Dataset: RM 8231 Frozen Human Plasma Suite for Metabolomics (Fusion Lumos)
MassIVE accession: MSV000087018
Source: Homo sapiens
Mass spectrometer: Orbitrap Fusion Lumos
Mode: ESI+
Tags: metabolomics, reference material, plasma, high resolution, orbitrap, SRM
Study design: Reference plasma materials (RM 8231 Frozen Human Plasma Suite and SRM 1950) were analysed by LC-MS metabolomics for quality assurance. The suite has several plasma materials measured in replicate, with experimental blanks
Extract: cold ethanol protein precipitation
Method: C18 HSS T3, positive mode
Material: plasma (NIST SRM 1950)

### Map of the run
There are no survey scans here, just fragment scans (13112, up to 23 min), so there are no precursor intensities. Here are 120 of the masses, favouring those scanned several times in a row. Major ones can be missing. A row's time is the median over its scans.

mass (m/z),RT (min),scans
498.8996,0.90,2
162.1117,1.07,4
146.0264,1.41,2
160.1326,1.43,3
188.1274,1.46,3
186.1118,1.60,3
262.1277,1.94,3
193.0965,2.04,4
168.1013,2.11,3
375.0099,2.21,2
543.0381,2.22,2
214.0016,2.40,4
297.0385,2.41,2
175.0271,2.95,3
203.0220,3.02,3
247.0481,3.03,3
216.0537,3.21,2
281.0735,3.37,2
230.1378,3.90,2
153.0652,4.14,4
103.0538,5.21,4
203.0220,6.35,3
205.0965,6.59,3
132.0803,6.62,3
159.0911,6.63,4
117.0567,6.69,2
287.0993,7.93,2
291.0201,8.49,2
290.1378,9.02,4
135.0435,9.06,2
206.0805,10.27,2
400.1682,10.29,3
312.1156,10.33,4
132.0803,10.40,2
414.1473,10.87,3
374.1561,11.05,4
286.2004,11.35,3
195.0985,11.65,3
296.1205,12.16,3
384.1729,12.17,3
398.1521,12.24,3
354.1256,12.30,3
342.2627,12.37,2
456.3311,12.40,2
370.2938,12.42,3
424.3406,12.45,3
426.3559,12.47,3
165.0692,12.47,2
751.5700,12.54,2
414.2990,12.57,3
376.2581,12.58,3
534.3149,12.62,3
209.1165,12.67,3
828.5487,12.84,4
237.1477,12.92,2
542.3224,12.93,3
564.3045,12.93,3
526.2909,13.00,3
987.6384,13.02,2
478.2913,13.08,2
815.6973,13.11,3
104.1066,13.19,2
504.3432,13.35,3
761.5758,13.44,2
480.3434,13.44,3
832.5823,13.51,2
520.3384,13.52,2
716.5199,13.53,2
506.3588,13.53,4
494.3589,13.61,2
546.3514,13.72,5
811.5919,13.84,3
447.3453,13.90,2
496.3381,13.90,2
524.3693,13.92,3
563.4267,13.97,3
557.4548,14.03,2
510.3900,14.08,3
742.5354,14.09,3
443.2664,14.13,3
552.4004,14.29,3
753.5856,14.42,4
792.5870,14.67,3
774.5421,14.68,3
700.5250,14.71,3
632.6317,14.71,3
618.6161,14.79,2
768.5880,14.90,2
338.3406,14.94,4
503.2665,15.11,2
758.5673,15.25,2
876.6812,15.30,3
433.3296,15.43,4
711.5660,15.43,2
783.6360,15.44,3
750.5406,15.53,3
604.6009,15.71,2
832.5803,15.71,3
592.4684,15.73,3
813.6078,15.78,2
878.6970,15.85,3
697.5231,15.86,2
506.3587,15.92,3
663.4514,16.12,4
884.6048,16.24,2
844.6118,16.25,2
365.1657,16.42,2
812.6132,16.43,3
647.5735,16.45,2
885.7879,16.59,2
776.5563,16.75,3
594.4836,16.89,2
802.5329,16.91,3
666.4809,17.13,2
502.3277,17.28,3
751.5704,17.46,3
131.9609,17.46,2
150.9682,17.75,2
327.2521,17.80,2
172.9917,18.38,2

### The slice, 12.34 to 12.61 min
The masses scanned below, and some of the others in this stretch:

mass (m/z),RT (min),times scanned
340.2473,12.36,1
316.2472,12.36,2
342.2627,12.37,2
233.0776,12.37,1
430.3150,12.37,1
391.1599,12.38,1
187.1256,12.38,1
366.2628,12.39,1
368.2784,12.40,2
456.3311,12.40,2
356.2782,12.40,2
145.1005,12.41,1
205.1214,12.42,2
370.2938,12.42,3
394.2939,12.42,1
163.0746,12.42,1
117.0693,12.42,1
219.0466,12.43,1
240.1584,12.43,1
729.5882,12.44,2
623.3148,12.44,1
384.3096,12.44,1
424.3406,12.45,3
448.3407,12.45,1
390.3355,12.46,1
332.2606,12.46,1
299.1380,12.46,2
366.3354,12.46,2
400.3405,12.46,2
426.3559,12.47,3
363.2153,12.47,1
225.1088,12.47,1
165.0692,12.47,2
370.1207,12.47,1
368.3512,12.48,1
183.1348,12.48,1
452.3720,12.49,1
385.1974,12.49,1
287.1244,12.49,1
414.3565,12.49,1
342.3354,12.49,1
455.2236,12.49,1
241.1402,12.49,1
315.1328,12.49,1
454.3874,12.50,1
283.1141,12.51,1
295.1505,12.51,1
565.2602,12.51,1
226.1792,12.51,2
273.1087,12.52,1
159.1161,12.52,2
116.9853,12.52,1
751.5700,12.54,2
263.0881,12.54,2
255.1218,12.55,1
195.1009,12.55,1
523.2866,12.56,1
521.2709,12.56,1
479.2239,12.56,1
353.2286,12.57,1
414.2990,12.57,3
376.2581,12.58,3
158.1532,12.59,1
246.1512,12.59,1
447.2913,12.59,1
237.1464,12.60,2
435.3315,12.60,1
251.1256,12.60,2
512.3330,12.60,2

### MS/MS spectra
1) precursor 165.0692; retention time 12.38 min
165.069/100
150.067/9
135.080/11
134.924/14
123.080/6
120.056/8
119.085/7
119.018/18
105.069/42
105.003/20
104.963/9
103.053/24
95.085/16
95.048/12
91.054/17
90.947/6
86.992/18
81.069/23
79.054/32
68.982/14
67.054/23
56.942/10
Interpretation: Ion formula probably C13H9+.

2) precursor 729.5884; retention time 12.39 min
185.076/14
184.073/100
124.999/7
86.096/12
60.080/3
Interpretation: Level 3: SM 36:2;O2 | C41H81N2O6P | [M+H]+.
Peak formulas, by exact mass:
86.096 C5H12N+
124.999 C2H6O4P+
184.073 C5H15NO4P+

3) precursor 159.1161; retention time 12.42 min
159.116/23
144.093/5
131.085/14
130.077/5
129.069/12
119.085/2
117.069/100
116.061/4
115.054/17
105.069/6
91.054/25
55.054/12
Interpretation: Ion formula C12H15+; adduct and structure open. Possibly formed in the source. Confidence 0.99.
Peak formulas, by exact mass:
55.054 C4H7+
91.054 C7H7+
105.069 C8H9+
115.054 C9H7+
117.069 C9H9+
129.069 C10H9+
131.085 C10H11+
159.116 precursor

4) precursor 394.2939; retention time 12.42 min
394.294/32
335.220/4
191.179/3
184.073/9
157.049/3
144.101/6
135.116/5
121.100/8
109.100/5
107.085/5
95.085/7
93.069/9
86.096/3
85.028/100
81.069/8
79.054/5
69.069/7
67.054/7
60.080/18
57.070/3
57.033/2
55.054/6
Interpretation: Lipid: CAR 16:3 (C23H39NO4, [M+H]+).
Peak formulas, by exact mass:
55.054 C4H7+
60.080 C3H10N+
67.054 C5H7+
69.069 C5H9+
79.054 C6H7+
81.069 C6H9+
85.028 C4H5O2+
93.069 C7H9+
95.085 C7H11+
107.085 C8H11+
109.100 C8H13+
121.100 C9H13+
135.116 C10H15+
144.101 C7H14NO2+
394.294 precursor

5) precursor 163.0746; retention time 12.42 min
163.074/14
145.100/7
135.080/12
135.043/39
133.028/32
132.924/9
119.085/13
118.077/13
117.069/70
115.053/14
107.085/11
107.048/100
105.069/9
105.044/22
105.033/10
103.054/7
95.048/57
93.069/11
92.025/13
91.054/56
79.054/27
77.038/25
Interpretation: Ion formula C10H11O2+; adduct and structure open. Confidence 1.00.
Peak formulas, by exact mass:
77.038 C6H5+
79.054 C6H7+
91.054 C7H7+
92.025 C6H4O+•
93.069 C7H9+
95.048 C6H7O+
103.054 C8H7+
105.033 C7H5O+
105.069 C8H9+
107.048 C7H7O+
107.085 C8H11+
115.053 C9H7+
117.069 C9H9+
118.077 C9H10+•
119.085 C9H11+
133.028 C8H5O2+
135.043 C8H7O2+
135.080 C9H11O+
163.074 precursor

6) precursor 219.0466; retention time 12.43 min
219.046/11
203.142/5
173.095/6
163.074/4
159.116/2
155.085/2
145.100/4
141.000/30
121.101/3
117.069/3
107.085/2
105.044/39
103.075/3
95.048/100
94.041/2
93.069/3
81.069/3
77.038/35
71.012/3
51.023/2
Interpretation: Diphenylsulfone, O=S(=O)(c1ccccc1)c1ccccc1; C12H10O2S, [M+H]+. No standard was run. Confidence 0.92. Class: Benzene and substituted derivatives.
Peak formulas, by exact mass:
77.038 C6H5+ phenyl
95.048 C6H7O+
141.000 C6H5O2S+ (piece *S(=O)(=O)c1ccccc1)
219.046 precursor
Candidates for C12H10O2S [M+H]+, with the chance of each:
Diphenylsulfone, O=S(=O)(c1ccccc1)c1ccccc1, p=0.92
none of these, p=0.08

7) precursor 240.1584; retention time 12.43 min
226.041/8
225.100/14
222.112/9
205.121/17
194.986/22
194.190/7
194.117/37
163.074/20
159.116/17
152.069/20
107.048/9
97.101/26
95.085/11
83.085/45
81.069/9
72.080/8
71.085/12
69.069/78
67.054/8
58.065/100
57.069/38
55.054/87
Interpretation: Ion formula C13H22NO3+; adduct and structure open. Confidence 1.00.
Peak formulas, by exact mass:
55.054 C4H7+
57.069 C4H9+
67.054 C5H7+
69.069 C5H9+
71.085 C5H11+
81.069 C6H9+
83.085 C6H11+
95.085 C7H11+
97.101 C7H13+
107.048 C7H7O+
152.069 C8H10NO2+
159.116 C12H15+
163.074 C10H11O2+
194.117 C11H16NO2+
205.121 C13H17O2+

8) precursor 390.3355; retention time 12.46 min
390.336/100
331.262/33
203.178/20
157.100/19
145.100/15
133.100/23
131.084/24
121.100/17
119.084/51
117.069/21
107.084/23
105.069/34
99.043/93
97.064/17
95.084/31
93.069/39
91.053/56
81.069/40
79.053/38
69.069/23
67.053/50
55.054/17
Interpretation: Probably FA 20:4 ester of choline, C25H44NO2, as [M]+. Confidence 0.72.
Peak formulas, by exact mass:
55.054 C4H7+
67.053 C5H7+
69.069 C5H9+
79.053 C6H7+
81.069 C6H9+
91.053 C7H7+
93.069 C7H9+
95.084 C7H11+
97.064 C6H9O+
99.043 C5H7O2+
105.069 C8H9+
107.084 C8H11+
117.069 C9H9+
119.084 C9H11+
121.100 C9H13+
131.084 C10H11+
133.100 C10H13+
145.100 C11H13+
157.100 C12H13+
203.178 C15H23+
390.336 precursor

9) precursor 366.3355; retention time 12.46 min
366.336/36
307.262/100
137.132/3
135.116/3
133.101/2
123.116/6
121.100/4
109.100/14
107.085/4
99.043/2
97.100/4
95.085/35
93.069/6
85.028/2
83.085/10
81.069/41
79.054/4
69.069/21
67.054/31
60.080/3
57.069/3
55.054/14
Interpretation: A weak lead: FA 18:2 ester of choline, C23H44NO2, [M]+. Confidence 0.65.
Peak formulas, by exact mass:
55.054 C4H7+
67.054 C5H7+
69.069 C5H9+
79.054 C6H7+
81.069 C6H9+
83.085 C6H11+
93.069 C7H9+
95.085 C7H11+
107.085 C8H11+
109.100 C8H13+
121.100 C9H13+
123.116 C9H15+
307.262 C20H35O2+
366.336 precursor

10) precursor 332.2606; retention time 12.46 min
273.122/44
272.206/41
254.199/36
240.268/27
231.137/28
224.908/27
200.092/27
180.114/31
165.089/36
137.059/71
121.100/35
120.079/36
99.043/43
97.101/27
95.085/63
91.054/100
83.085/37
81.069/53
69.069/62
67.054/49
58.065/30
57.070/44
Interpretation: Ranked ion formulas (unconfirmed): C18H38NO2S+ 0.15. Small ions: 121.100 C9H13+, 120.079 C8H10N+, 99.043 C5H7O2+, 97.101 C7H13+, 95.085 C7H11+, 91.054 C7H7+, 83.085 C6H11+, 81.069 C6H9+, 69.069 C5H9+, 67.054 C5H7+, 58.065 C3H8N+, 57.070 C4H9+. Often a marker: 120.079 (phenylalanine immonium), 91.054 (benzyl or tropylium); isomers are possible.

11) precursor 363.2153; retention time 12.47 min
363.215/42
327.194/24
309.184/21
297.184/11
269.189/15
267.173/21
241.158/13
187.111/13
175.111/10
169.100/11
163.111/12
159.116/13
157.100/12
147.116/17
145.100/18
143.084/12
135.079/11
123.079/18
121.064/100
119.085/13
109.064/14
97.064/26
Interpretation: Hydrocortisone, C21H30O5, [M+H]+, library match (level 2). SMILES CC12CCC(=O)C=C1CCC1C2C(O)CC2(C)C1CCC2(O)C(=O)CO. Class: Steroids and steroid derivatives.
Peak formulas, by exact mass:
97.064 C6H9O+
109.064 C7H9O+
119.085 C9H11+
121.064 C8H9O+
123.079 C8H11O+
135.079 C9H11O+
143.084 C11H11+
145.100 C11H13+
147.116 C11H15+
157.100 C12H13+
159.116 C12H15+
163.111 C11H15O+
169.100 C13H13+
175.111 C12H15O+
187.111 C13H15O+
241.158 C17H21O+
267.173 C19H23O+
269.189 C19H25O+
297.184 C20H25O2+
309.184 C21H25O2+
327.194 C21H27O3+
363.215 precursor

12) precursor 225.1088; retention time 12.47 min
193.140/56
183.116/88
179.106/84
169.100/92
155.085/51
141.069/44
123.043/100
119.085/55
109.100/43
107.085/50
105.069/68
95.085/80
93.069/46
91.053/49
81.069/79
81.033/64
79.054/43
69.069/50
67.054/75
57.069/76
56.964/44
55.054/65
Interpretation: Small ions: 109.100 C8H13+, 95.085 C7H11+, 81.069 C6H9+, 69.069 C5H9+, 67.054 C5H7+, 57.069 C4H9+, 55.054 C4H7+.

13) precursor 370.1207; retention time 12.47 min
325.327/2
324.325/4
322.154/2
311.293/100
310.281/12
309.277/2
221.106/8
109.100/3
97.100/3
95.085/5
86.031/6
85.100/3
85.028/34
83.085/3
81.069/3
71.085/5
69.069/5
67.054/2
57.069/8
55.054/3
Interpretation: Small ions: 85.028 C4H5O2+, 57.069 C4H9+.

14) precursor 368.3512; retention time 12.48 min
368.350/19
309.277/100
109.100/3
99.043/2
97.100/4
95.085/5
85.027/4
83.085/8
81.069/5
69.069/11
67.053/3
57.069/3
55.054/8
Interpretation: A weak lead: FA 18:1 ester of choline, C23H46NO2, [M]+. Confidence 0.64.
Peak formulas, by exact mass:
55.054 C4H7+
69.069 C5H9+
81.069 C6H9+
83.085 C6H11+
95.085 C7H11+
97.100 C7H13+
309.277 C20H37O2+
368.350 precursor

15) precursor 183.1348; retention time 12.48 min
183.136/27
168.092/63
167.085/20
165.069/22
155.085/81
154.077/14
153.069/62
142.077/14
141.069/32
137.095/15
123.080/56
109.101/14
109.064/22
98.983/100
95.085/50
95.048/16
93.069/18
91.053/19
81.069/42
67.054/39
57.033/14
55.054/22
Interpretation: Small ions: 137.095 C9H13O+, 123.080 C8H11O+, 109.101 C8H13+, 109.064 C7H9O+.

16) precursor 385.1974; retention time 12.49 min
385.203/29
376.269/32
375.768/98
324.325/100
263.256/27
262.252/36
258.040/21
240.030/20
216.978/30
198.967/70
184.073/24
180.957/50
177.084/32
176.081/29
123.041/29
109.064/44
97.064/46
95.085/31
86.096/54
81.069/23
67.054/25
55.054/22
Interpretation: Elutes with scan 11, and the two masses fit one molecule, C21H30O5, as [M+H]+ there and [M+Na]+ here. From this scan alone: Small ions: 109.064 C7H9O+, 97.064 C6H9O+, 95.085 C7H11+, 86.096 C5H12N+, 81.069 C6H9+, 67.054 C5H7+, 55.054 C4H7+.

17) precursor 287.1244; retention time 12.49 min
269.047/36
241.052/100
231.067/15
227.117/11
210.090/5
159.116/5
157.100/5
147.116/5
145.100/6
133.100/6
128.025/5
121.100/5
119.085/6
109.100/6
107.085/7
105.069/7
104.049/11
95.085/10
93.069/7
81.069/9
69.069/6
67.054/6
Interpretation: Ion formula probably C15H20NaO4+. A better scan would help confirm this. Much of the strong signal is not assigned to this ion.

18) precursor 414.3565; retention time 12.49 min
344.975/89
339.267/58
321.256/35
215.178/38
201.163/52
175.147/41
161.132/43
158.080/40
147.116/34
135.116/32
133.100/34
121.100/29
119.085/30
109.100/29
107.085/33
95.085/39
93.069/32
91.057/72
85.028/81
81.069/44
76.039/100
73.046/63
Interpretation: Small ions: 161.132 C12H17+, 158.080 C7H12NO3+, 147.116 C11H15+, 135.116 C10H15+, 133.100 C10H13+, 121.100 C9H13+, 119.085 C9H11+, 109.100 C8H13+, 107.085 C8H11+, 95.085 C7H11+, 93.069 C7H9+, 85.028 C4H5O2+, 81.069 C6H9+, 76.039 C2H6NO2+.

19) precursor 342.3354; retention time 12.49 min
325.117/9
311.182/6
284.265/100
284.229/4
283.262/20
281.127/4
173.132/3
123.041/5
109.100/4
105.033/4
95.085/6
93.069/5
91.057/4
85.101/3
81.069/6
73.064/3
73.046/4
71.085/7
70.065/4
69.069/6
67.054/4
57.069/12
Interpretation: Ion formula C21H44NO2+; adduct and structure open. Much of the strong signal is not assigned to this ion.

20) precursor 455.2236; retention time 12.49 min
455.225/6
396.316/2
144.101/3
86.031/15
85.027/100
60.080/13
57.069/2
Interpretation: Small ions: 85.027 C4H5O2+, 60.080 C3H10N+. Often a marker: 85.027 (the acylcarnitine marker); isomers are possible.

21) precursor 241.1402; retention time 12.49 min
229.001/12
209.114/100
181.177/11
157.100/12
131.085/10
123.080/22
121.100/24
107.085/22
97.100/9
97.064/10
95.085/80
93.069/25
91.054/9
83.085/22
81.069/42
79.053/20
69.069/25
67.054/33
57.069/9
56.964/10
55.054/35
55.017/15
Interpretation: Ion C11H22NaO4+, likely [M+Na]+ of C11H22O4; structure open. Confidence 0.74.
Peak formulas, by exact mass:
55.017 C3H3O+
55.054 C4H7+
57.069 C4H9+
67.054 C5H7+
69.069 C5H9+
79.053 C6H7+
81.069 C6H9+
83.085 C6H11+
91.054 C7H7+
93.069 C7H9+
95.085 C7H11+
97.064 C6H9O+
97.100 C7H13+
107.085 C8H11+
121.100 C9H13+
123.080 C8H11O+
131.085 C10H11+
209.114 C10H18NaO3+

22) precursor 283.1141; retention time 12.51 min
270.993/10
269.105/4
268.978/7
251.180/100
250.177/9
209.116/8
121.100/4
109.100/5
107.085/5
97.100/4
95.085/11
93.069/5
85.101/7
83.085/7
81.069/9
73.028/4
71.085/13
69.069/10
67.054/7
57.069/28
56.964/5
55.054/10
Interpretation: Ion formula probably C12H20NaO6+. This spectrum alone may not be enough to confirm it.

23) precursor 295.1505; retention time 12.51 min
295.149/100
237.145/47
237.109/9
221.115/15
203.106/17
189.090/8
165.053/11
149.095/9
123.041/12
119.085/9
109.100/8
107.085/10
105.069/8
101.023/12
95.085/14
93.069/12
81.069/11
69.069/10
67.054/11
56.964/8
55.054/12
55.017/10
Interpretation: Ion formula probably C14H24NaO5+. This spectrum alone may not be enough to confirm it. Confidence 0.69.
Peak formulas, by exact mass:
55.017 C3H3O+
55.054 C4H7+
67.054 C5H7+
69.069 C5H9+
81.069 C6H9+
93.069 C7H9+
95.085 C7H11+
101.023 C4H5O3+
105.069 C8H9+
107.085 C8H11+
109.100 C8H13+
119.085 C9H11+
123.041 C5H8NaO2+
149.095 C10H13O+
189.090 C12H13O2+
203.106 C13H15O2+
221.115 C13H17O3+
237.145 C12H22NaO3+
295.149 precursor
Candidates for C14H24O5 [M+Na]+, with the chance of each:
CC(=O)OC1CC(C(C)(C)O)C(OC(C)=O)CC1C, p=0.20
CC(=O)OCC(C)C1OCC(OC(C)=O)C(C)C1C, p=0.03
CCC1(C(C)C)OC(OC(C)=O)C(OC(C)=O)C1C, p=0.03
none of these, p=0.74

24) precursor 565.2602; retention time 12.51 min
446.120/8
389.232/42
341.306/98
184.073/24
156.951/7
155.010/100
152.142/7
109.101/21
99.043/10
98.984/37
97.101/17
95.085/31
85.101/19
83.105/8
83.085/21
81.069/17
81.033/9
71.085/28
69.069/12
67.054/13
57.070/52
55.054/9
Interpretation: Ion C27H42NaO11+, likely [M+Na]+ of C27H42O11; structure open. A better scan would help confirm this. Confidence 0.87.
Peak formulas, by exact mass:
55.054 C4H7+
57.070 C4H9+
67.054 C5H7+
69.069 C5H9+
71.085 C5H11+
81.033 C5H5O+
81.069 C6H9+
83.085 C6H11+
85.101 C6H13+
95.085 C7H11+
97.101 C7H13+
99.043 C5H7O2+
109.101 C8H13+
Candidates for C27H42O11 [M+Na]+, with the chance of each:
Cortolone-3-glucuronide, CC12CC(OC3OC(C(=O)O)C(O)C(O)C3O)CCC1CCC1C2C(=O)CC2(C)C1CCC2(O)C(O)CO, p=0.36
CC12CCC(O)CC1CCC1C2C(O)CC2(C)C1CCC2(O)C(=O)COC1OC(C(=O)O)C(O)C(O)C1O, p=0.13
CC12CCC(OC3OC(C(=O)O)C(O)C(O)C3O)CC1CCC1C2C(O)CC2(C)C1CCC2(O)C(=O)CO, p=0.10
CC(=O)C1CCC2C3CCC4CC(O)(OC5OC(C(=O)O)C(O)C(O)C5O)C(O)(O)CC4(C)C3CCC12C, p=0.03
none of these, p=0.38

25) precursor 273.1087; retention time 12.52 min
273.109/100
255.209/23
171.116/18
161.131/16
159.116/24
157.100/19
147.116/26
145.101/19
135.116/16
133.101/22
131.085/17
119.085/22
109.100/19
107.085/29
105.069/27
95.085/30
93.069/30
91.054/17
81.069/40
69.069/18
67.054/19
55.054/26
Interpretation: Ion formula probably C16H17O4+. Confidence 0.71.
Peak formulas, by exact mass:
55.054 C4H7+
67.054 C5H7+
69.069 C5H9+
81.069 C6H9+
91.054 C7H7+
93.069 C7H9+
95.085 C7H11+
105.069 C8H9+
107.085 C8H11+
109.100 C8H13+
119.085 C9H11+
131.085 C10H11+
133.101 C10H13+
145.101 C11H13+
157.100 C12H13+
159.116 C12H15+
171.116 C13H15+
273.109 precursor

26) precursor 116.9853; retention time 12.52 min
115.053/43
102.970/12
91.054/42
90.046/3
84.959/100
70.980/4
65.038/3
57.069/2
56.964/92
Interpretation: Likely calcium adduct ion: CaC2H5O3+. Confidence 0.54.

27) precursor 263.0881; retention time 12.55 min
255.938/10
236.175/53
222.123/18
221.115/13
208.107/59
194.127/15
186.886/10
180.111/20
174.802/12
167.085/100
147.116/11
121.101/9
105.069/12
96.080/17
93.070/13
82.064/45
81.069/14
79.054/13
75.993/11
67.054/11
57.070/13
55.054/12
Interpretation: Ion formula C12H16NaO5+; adduct and structure open. A better scan would help confirm this.

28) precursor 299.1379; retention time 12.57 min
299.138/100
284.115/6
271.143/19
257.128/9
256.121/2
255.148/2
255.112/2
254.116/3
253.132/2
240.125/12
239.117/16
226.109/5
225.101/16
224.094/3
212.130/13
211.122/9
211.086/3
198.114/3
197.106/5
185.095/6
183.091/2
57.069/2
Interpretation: Ion C17H19N2O3+, likely [M+H]+ of C17H18N2O3; structure open. Confidence 0.80.
Peak formulas, by exact mass:
57.069 C4H9+
183.091 C12H11N2+
185.095 C13H13O+
197.106 C13H13N2+
198.114 C13H14N2+•
211.086 C13H11N2O+
211.122 C14H15N2+
212.130 C14H16N2+•
224.094 C14H12N2O+•
225.101 C14H13N2O+
226.109 C14H14N2O+•
239.117 C15H15N2O+
240.125 C15H16N2O+•
253.132 C16H17N2O+
254.116 C16H16NO2+
255.148 C16H19N2O+
299.138 precursor

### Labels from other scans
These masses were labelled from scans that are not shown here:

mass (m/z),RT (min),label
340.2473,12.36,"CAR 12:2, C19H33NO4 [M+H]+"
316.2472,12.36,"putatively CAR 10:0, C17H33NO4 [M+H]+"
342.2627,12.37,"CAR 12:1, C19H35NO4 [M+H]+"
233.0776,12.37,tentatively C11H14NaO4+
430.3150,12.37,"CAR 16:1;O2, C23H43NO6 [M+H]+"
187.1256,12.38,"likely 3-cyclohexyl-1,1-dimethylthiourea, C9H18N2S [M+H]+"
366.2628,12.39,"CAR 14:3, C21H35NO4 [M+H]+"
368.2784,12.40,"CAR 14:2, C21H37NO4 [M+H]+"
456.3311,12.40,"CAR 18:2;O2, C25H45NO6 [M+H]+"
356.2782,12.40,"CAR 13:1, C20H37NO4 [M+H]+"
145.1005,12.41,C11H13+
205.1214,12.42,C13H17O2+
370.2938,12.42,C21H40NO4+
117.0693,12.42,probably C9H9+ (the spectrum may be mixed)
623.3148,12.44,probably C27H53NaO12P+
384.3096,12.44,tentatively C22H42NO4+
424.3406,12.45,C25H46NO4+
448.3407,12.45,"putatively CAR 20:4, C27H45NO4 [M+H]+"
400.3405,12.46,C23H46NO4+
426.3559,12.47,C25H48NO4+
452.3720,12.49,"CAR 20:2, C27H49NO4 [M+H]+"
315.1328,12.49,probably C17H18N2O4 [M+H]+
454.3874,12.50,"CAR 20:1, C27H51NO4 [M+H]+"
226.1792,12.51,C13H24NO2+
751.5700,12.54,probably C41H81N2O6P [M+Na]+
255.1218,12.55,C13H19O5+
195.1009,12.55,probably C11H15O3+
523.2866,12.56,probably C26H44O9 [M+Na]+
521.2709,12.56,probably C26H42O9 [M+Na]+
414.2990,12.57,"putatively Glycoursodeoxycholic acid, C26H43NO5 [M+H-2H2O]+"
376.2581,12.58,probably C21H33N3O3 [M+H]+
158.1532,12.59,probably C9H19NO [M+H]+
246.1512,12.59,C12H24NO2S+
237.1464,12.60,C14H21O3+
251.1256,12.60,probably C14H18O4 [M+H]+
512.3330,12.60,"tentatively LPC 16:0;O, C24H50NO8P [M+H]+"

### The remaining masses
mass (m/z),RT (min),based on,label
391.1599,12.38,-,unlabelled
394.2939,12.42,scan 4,"CAR 16:3, C23H39NO4 [M+H]+"
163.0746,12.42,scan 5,C10H11O2+
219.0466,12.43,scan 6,"Diphenylsulfone, C12H10O2S [M+H]+, usually a lab contaminant"
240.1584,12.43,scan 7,C13H22NO3+
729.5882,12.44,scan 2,"SM 36:2;O2, C41H81N2O6P [M+H]+"
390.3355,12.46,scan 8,"likely FA 20:4 ester of choline, C25H44NO2 [M]+"
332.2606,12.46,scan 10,unlabelled
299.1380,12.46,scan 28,probably C17H18N2O3 [M+H]+
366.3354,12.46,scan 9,"tentatively FA 18:2 ester of choline, C23H44NO2 [M]+"
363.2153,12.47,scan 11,"putatively Hydrocortisone, C21H30O5 [M+H]+"
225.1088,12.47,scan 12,unlabelled
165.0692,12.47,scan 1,tentatively C13H9+
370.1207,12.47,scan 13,unlabelled
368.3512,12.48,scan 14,"tentatively FA 18:1 ester of choline, C23H46NO2 [M]+"
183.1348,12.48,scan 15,unlabelled
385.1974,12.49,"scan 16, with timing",probably [M+Na]+ of the molecule that gives 363.2153 (putatively Hydrocortisone)
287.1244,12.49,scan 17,tentatively C15H20NaO4+ (the spectrum may be mixed)
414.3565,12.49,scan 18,unlabelled
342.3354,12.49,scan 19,probably C21H44NO2+ (the spectrum may be mixed)
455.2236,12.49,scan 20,unlabelled
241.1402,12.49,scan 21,probably C11H22O4 [M+Na]+
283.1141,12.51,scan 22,tentatively C12H20NaO6+
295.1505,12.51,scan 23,tentatively C14H24NaO5+
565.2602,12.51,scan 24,probably C27H42O11 [M+Na]+
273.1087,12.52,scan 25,tentatively C16H17O4+
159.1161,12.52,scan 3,C12H15+
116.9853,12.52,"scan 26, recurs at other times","probably a calcium adduct ion (perhaps background, or a peak's tail)"
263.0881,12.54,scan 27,probably C12H16NaO5+
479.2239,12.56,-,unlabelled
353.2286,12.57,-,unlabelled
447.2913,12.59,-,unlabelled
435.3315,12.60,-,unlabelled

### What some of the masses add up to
- At 12.47 min, 2 masses probably come from one molecule, putatively Hydrocortisone (C21H30O5): 363.2153 [M+H]+ and 385.1974 [M+Na]+.